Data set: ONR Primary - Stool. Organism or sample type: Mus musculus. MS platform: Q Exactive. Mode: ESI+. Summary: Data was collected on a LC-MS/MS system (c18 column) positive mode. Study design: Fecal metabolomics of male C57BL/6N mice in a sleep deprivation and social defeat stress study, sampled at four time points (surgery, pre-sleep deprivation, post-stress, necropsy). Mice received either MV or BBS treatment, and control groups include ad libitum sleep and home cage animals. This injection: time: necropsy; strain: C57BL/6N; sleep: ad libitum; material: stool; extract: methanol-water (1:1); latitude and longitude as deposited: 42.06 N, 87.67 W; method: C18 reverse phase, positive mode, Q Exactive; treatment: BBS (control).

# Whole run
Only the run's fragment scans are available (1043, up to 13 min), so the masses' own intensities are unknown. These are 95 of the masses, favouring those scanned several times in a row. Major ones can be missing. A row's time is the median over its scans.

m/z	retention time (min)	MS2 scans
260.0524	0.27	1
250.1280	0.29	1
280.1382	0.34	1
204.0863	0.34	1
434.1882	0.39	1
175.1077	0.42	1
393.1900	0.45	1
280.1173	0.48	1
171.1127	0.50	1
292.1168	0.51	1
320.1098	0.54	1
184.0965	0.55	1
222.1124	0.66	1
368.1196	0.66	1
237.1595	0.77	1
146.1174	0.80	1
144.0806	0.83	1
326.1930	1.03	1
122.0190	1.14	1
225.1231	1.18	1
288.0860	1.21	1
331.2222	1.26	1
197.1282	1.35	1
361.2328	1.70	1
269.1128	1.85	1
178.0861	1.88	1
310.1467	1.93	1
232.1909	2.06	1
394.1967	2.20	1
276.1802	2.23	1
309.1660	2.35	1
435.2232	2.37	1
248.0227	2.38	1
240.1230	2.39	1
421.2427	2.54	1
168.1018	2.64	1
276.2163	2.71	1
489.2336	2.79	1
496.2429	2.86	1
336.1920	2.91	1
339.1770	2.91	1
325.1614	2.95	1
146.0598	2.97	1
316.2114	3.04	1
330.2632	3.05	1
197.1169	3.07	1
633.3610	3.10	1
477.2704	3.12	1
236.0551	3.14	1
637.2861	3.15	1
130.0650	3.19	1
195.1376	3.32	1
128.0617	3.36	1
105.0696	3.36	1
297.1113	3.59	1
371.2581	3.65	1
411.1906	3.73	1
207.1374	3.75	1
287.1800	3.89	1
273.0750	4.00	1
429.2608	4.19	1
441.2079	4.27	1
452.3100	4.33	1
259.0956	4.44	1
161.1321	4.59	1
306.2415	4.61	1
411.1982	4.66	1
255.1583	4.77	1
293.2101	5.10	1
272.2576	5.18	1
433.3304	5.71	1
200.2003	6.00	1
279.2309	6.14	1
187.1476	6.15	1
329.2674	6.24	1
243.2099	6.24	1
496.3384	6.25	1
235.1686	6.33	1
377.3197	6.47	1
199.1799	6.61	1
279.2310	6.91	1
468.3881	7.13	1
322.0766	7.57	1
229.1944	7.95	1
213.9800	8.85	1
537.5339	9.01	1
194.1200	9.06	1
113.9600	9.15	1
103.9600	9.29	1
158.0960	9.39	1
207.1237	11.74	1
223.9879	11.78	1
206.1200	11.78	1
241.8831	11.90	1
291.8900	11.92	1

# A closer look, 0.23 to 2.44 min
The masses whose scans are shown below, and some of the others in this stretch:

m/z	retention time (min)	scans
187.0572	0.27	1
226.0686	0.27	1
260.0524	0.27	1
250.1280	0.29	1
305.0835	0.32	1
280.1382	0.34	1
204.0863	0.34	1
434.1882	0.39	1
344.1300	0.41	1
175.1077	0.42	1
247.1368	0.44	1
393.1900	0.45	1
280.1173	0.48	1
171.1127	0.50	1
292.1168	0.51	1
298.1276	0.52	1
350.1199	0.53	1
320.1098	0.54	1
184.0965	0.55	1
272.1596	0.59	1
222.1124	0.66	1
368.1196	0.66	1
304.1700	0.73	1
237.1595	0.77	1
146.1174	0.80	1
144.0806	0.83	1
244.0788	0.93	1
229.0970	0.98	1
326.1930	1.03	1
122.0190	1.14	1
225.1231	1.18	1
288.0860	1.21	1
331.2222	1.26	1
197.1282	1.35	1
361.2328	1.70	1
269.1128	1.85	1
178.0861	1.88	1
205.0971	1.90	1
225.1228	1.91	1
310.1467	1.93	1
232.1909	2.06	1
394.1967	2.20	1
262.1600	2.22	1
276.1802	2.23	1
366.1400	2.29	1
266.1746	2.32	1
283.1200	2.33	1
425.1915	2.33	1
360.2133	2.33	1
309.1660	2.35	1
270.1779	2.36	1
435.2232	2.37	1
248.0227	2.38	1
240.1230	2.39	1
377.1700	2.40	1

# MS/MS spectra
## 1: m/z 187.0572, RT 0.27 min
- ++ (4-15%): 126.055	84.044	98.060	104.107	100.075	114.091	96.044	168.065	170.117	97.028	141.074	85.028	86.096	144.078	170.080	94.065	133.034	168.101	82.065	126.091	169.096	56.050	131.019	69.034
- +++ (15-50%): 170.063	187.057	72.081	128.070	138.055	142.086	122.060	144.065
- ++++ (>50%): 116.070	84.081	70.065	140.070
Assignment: Small ions: 122.060 C7H8NO+, 96.044 C5H6NO+, 94.065 C6H8N+, 84.044 C4H6NO+, 82.065 C5H8N+. Formula: undetermined. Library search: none.

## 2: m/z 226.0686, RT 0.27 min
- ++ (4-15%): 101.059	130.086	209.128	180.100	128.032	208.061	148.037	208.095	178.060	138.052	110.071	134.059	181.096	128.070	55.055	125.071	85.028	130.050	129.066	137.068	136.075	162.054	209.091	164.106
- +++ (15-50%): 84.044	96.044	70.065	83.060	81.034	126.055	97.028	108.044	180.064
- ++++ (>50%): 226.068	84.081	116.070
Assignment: Best ion formula, uncertain: C8H13NNaO5+. This ion alone may not settle the call.
Fragment ions: 55.055 = C4H7+; 70.065 = C4H8N+; 81.034 = C5H5O+; 84.044 = C4H6NO+; 84.081 = C5H10N+; 85.028 = C4H5O2+; 96.044 = C5H6NO+; 97.028 = C5H5O2+; 101.059 = C5H9O2+; 108.044 = C6H6NO+; 116.070 = C5H10NO2+; 126.055 = C6H8NO2+; 128.032 = C3H7NNaO3+; 128.070 = C6H10NO2+; 130.050 = C5H8NO3+; 130.086 = C6H12NO2+; 134.059 = C8H8NO+; 138.052 = C5H9NNaO2+; 148.037 = C6H7NNaO2+; 226.068 = C8H13NNaO5+ precursor

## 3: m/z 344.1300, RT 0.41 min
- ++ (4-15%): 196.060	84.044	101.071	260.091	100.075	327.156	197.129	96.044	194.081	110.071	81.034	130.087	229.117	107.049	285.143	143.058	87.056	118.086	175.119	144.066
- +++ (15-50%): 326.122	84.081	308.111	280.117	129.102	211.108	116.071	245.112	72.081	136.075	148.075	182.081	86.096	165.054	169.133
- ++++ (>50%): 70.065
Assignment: Best ion formula, uncertain: C13H23NNaO8+. This ion alone may not settle the call.
Fragment ions: 70.065 = C4H8N+; 72.081 = C4H10N+; 81.034 = C5H5O+; 84.044 = C4H6NO+; 84.081 = C5H10N+; 86.096 = C5H12N+; 96.044 = C5H6NO+; 100.075 = C5H10NO+; 107.049 = C7H7O+; 116.071 = C5H10NO2+; 118.086 = C5H12NO2+; 130.087 = C6H12NO2+; 136.075 = C8H10NO+; 144.066 = C6H10NO3+; 148.075 = C9H10NO+; 165.054 = C9H9O3+; 182.081 = C9H12NO3+; 194.081 = C10H12NO3+; 326.122 = C13H21NNaO7+

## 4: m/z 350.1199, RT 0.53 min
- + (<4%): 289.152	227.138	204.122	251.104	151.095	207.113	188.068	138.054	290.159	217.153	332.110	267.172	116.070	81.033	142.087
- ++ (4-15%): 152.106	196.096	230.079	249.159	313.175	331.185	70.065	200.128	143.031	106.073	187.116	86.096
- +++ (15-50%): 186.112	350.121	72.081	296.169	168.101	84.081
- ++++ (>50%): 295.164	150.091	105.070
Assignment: Composition C15H21NNaO7+; not identified further.
Fragment ions: 70.065 = C4H8N+; 72.081 = C4H10N+; 84.081 = C5H10N+; 86.096 = C5H12N+; 105.070 = C8H9+; 143.031 = C4H8NaO4+; 150.091 = C9H12NO+; 152.106 = C9H14NO+; 168.101 = C9H14NO2+; 186.112 = C9H16NO3+; 196.096 = C10H14NO3+; 200.128 = C10H18NO3+; 230.079 = C11H13NNaO3+; 350.121 = C15H21NNaO7+ precursor

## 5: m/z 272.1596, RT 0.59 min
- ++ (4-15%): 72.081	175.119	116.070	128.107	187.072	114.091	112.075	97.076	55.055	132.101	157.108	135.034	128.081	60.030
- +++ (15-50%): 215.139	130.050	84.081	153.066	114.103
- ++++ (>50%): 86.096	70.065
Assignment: Best ion formula, uncertain: C12H22N3O4+.
Fragment ions: 55.055 = C4H7+; 70.065 = C4H8N+; 72.081 = C4H10N+; 84.081 = C5H10N+; 86.096 = C5H12N+; 97.076 = C5H9N2+; 112.075 = C6H10NO+; 114.091 = C6H12NO+; 114.103 = C5H12N3+; 116.070 = C5H10NO2+; 128.081 = C5H10N3O+; 128.107 = C7H14NO+; 130.050 = C5H8NO3+; 132.101 = C6H14NO2+; 153.066 = C7H9N2O2+; 187.072 = C7H11N2O4+; 215.139 = C10H19N2O3+

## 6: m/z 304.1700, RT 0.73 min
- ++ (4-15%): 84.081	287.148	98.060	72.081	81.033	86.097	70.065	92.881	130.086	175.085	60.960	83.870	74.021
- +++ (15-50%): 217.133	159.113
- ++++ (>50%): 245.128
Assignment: Small ions: 159.113 C7H15N2O2+, 98.060 C5H8NO+, 86.097 C5H12N+, 84.081 C5H10N+, 81.033 C5H5O+, 72.081 C4H10N+, 70.065 C4H8N+. Formula: undetermined. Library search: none.

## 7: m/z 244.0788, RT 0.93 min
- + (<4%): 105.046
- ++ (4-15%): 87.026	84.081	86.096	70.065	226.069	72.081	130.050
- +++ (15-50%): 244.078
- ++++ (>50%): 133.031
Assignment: Small ions: 86.096 C5H12N+, 84.081 C5H10N+, 72.081 C4H10N+, 70.065 C4H8N+. Formula: undetermined. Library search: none.

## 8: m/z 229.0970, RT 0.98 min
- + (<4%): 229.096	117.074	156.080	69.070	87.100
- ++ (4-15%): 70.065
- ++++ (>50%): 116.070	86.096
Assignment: Best ion formula, uncertain: C13H13N2O2+. The call may need more than this one scan.

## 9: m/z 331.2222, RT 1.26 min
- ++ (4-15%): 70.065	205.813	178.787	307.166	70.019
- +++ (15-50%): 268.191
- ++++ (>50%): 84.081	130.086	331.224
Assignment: Candidate ion formulas, none certain: C16H31N2O5+, score 0.74. If right, neutral C16H30N2O5, [M+H]+. Under C16H31N2O5+: fragments: 268.191 C15H26NO3+, 130.086 C6H12NO2+, 84.081 C5H10N+, 70.065 C4H8N+. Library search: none.

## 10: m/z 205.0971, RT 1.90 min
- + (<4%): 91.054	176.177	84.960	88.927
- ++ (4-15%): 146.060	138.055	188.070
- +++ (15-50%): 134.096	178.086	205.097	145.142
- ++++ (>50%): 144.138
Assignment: Neutral losses: HCN to 178.086. Small ions: 138.055 C7H8NO2+, 134.096 C9H12N+. Formula: undetermined. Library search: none.

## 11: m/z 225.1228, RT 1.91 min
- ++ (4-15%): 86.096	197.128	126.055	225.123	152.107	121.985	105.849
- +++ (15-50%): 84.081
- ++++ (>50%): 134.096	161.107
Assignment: Best ion formula, uncertain: C11H17N2O3+.
Fragment ions: 84.081 = C5H10N+; 86.096 = C5H12N+; 126.055 = C6H8NO2+; 134.096 = C9H12N+; 152.107 = C9H14NO+; 161.107 = C10H13N2+; 197.128 = C10H17N2O2+; 225.123 = C11H17N2O3+ precursor

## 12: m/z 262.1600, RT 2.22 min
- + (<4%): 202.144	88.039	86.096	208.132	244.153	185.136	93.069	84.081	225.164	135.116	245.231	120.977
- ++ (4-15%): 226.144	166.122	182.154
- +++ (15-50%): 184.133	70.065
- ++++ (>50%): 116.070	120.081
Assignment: Small ions: 116.070 C5H10NO2+, 70.065 C4H8N+. Possible markers: 70.065 (proline immonium). Formula: undetermined. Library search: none.

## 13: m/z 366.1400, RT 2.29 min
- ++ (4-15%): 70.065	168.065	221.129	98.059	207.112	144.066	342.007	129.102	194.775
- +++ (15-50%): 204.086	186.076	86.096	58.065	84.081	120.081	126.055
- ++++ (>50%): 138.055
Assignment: [M+H-H2O]+ of C14H25NO11; probably Gal.beta.1-4GlcNAc, CC(=O)NC1C(O)OC(CO)C(OC2OC(CO)C(O)C(O)C2O)C1O or a near isomer. Class: Organooxygen compounds.
Fragment ions: 58.065 = C3H8N+; 70.065 = C4H8N+; 84.081 = C5H10N+; 86.096 = C5H12N+; 98.059 = C5H8NO+; 120.081 = C8H10N+; 126.055 = C6H8NO2+; 138.055 = C7H8NO2+; 168.065 = C8H10NO3+; 186.076 = C8H12NO4+; 204.086 = C8H14NO5+
Possible structures for C14H25NO11 [M+H-H2O]+ (probability): Gal.beta.1-4GlcNAc, CC(=O)NC1C(O)OC(CO)C(OC2OC(CO)C(O)C(O)C2O)C1O, p=34%; Glycan Lacto-N-biose, CC(=O)NC1C(O)OC(CO)C(O)C1OC1OC(CO)C(O)C(O)C1O, p=6%; not listed, p=60%

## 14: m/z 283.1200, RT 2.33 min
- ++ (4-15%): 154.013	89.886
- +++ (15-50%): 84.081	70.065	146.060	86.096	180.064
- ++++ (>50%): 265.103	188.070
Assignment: Small ions: 86.096 C5H12N+, 84.081 C5H10N+, 70.065 C4H8N+. Possible markers: 86.096 (leucine or isoleucine immonium), 84.081 (lysine or pipecolate immonium), 70.065 (proline immonium). Formula: undetermined. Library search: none.

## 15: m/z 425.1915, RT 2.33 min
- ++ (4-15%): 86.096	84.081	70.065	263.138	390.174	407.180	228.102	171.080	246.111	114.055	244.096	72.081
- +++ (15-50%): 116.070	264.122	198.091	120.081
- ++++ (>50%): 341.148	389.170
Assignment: C20H29N2O8+; most likely C20H28N2O8 as [M+H]+. No structure assigned. Class: Carboxylic acids and derivatives.
Fragment ions: 70.065 = C4H8N+; 72.081 = C4H10N+; 84.081 = C5H10N+; 86.096 = C5H12N+; 114.055 = C5H8NO2+; 116.070 = C5H10NO2+; 120.081 = C8H10N+; 171.080 = C12H11O+; 198.091 = C13H12NO+; 228.102 = C14H14NO2+; 244.096 = C14H14NO3+; 263.138 = C14H19N2O3+; 264.122 = C14H18NO4+; 341.148 = C19H21N2O4+; 389.170 = C20H25N2O6+; 407.180 = C20H27N2O7+
Possible structures for C20H28N2O8 [M+H]+ (probability): O=C(CNC(Cc1ccccc1)C(=O)N1CCCC1C(=O)O)C(O)C(O)C(O)CO (in silico), p=13%; O=C(O)C1CCCN1C(=O)C(Cc1ccccc1)NCC1(O)OC(CO)C(O)C1O (in silico), p=4%; not listed, p=83%

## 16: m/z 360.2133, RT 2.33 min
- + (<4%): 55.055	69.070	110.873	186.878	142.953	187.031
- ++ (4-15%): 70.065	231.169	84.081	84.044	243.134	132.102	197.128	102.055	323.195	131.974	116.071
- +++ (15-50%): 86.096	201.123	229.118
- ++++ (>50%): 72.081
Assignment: C16H30N3O6+; most likely C16H29N3O6 as [M+H]+. No structure assigned. Class: Carboxylic acids and derivatives.
Fragment ions: 70.065 = C4H8N+; 72.081 = C4H10N+; 84.044 = C4H6NO+; 84.081 = C5H10N+; 86.096 = C5H12N+; 102.055 = C4H8NO2+; 116.071 = C5H10NO2+; 132.102 = C6H14NO2+; 197.128 = C10H17N2O2+; 201.123 = C9H17N2O3+; 229.118 = C10H17N2O4+; 231.169 = C11H23N2O3+; 243.134 = C11H19N2O4+

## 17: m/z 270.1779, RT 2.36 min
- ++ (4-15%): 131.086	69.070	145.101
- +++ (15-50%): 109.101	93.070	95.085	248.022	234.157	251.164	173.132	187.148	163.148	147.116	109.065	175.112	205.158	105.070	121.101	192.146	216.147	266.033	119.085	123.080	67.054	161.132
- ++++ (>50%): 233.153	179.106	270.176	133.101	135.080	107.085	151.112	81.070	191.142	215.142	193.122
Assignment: Small ions: 69.070 C5H9+, 67.054 C5H7+. Formula: undetermined. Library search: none.

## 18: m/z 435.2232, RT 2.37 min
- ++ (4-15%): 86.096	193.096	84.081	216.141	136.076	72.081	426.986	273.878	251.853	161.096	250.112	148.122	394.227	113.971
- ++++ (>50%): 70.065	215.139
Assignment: C21H31N4O6+; most likely C21H30N4O6 as [M+H]+. No structure assigned. Class: Polypeptides.
Fragment ions: 70.065 = C4H8N+; 72.081 = C4H10N+; 84.081 = C5H10N+; 86.096 = C5H12N+; 136.076 = C8H10NO+; 161.096 = C11H13O+; 193.096 = C10H13N2O2+; 215.139 = C10H19N2O3+
Possible structures for C21H30N4O6 [M+H]+ (probability): CC(C)C(NC(=O)C1CCCN1C(=O)C(Cc1ccc(O)cc1)NC(=O)CN)C(=O)O (in silico), p=21%; not listed, p=79%

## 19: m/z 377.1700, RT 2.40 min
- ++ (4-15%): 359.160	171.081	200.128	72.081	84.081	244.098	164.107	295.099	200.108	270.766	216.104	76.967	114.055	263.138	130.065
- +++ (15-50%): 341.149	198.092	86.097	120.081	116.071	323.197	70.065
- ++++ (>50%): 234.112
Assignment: C19H25N2O6+; most likely C19H24N2O6 as [M+H]+. No structure assigned. Class: Carboxylic acids and derivatives.
Fragment ions: 70.065 = C4H8N+; 72.081 = C4H10N+; 84.081 = C5H10N+; 86.097 = C5H12N+; 114.055 = C5H8NO2+; 116.071 = C5H10NO2+; 120.081 = C8H10N+; 130.065 = C9H8N+; 164.107 = C10H14NO+; 171.081 = C12H11O+; 198.092 = C13H12NO+; 200.108 = C13H14NO+; 200.128 = C10H18NO3+; 234.112 = C13H16NO3+; 263.138 = C14H19N2O3+; 341.149 = C19H21N2O4+; 359.160 = C19H23N2O5+

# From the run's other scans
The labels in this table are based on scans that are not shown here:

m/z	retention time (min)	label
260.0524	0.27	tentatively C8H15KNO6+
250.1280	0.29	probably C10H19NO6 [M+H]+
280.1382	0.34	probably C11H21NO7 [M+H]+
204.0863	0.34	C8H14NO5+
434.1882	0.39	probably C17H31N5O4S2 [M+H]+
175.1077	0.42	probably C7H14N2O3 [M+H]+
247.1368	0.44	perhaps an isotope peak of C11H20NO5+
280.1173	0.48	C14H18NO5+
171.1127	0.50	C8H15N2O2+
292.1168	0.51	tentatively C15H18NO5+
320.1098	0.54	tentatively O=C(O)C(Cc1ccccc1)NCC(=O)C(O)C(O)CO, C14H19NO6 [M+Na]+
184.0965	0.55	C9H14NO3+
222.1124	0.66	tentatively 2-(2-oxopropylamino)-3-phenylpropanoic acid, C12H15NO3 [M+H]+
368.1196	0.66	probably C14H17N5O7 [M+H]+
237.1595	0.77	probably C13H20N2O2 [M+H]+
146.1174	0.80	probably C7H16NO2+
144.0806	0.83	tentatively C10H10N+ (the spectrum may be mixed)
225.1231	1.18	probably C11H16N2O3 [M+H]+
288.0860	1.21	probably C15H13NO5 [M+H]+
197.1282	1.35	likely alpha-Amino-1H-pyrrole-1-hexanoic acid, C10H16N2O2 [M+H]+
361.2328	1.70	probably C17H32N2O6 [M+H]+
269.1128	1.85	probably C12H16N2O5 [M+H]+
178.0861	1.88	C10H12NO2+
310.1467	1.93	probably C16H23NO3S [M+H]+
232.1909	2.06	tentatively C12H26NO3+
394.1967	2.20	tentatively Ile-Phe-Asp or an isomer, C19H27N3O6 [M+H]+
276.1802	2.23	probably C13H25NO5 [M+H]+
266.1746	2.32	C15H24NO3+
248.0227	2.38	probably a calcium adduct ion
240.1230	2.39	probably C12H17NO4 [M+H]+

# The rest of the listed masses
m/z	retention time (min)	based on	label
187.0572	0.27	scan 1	not assigned
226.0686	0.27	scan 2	tentatively C8H13NNaO5+
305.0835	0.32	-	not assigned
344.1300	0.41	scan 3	tentatively C13H23NNaO8+
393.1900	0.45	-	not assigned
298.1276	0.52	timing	probably [M+H]+ of the molecule that gives 320.1098 (tentatively O=C(O)C(Cc1ccccc1)NCC(=O)C(O)C(O)CO)
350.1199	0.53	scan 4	C15H21NNaO7+
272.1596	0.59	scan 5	tentatively C12H22N3O4+
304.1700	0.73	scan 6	not assigned
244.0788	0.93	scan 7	not assigned
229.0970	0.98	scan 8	tentatively C13H13N2O2+
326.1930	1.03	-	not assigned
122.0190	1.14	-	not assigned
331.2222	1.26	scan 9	not assigned
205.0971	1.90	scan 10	not assigned
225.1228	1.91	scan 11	tentatively C11H17N2O3+
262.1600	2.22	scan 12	not assigned
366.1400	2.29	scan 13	likely Gal.beta.1-4GlcNAc or an isomer, C14H25NO11 [M+H-H2O]+
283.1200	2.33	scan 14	not assigned
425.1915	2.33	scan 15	probably C20H28N2O8 [M+H]+
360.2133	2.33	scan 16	probably C16H29N3O6 [M+H]+
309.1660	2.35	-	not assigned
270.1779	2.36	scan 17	not assigned
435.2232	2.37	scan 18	probably C21H30N4O6 [M+H]+
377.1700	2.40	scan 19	probably C19H24N2O6 [M+H]+

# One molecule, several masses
- At 0.54 min, 2 masses probably come from one molecule, tentatively O=C(O)C(Cc1ccccc1)NCC(=O)C(O)C(O)CO (C14H19NO6): 320.1098 [M+Na]+ and 298.1276 [M+H]+.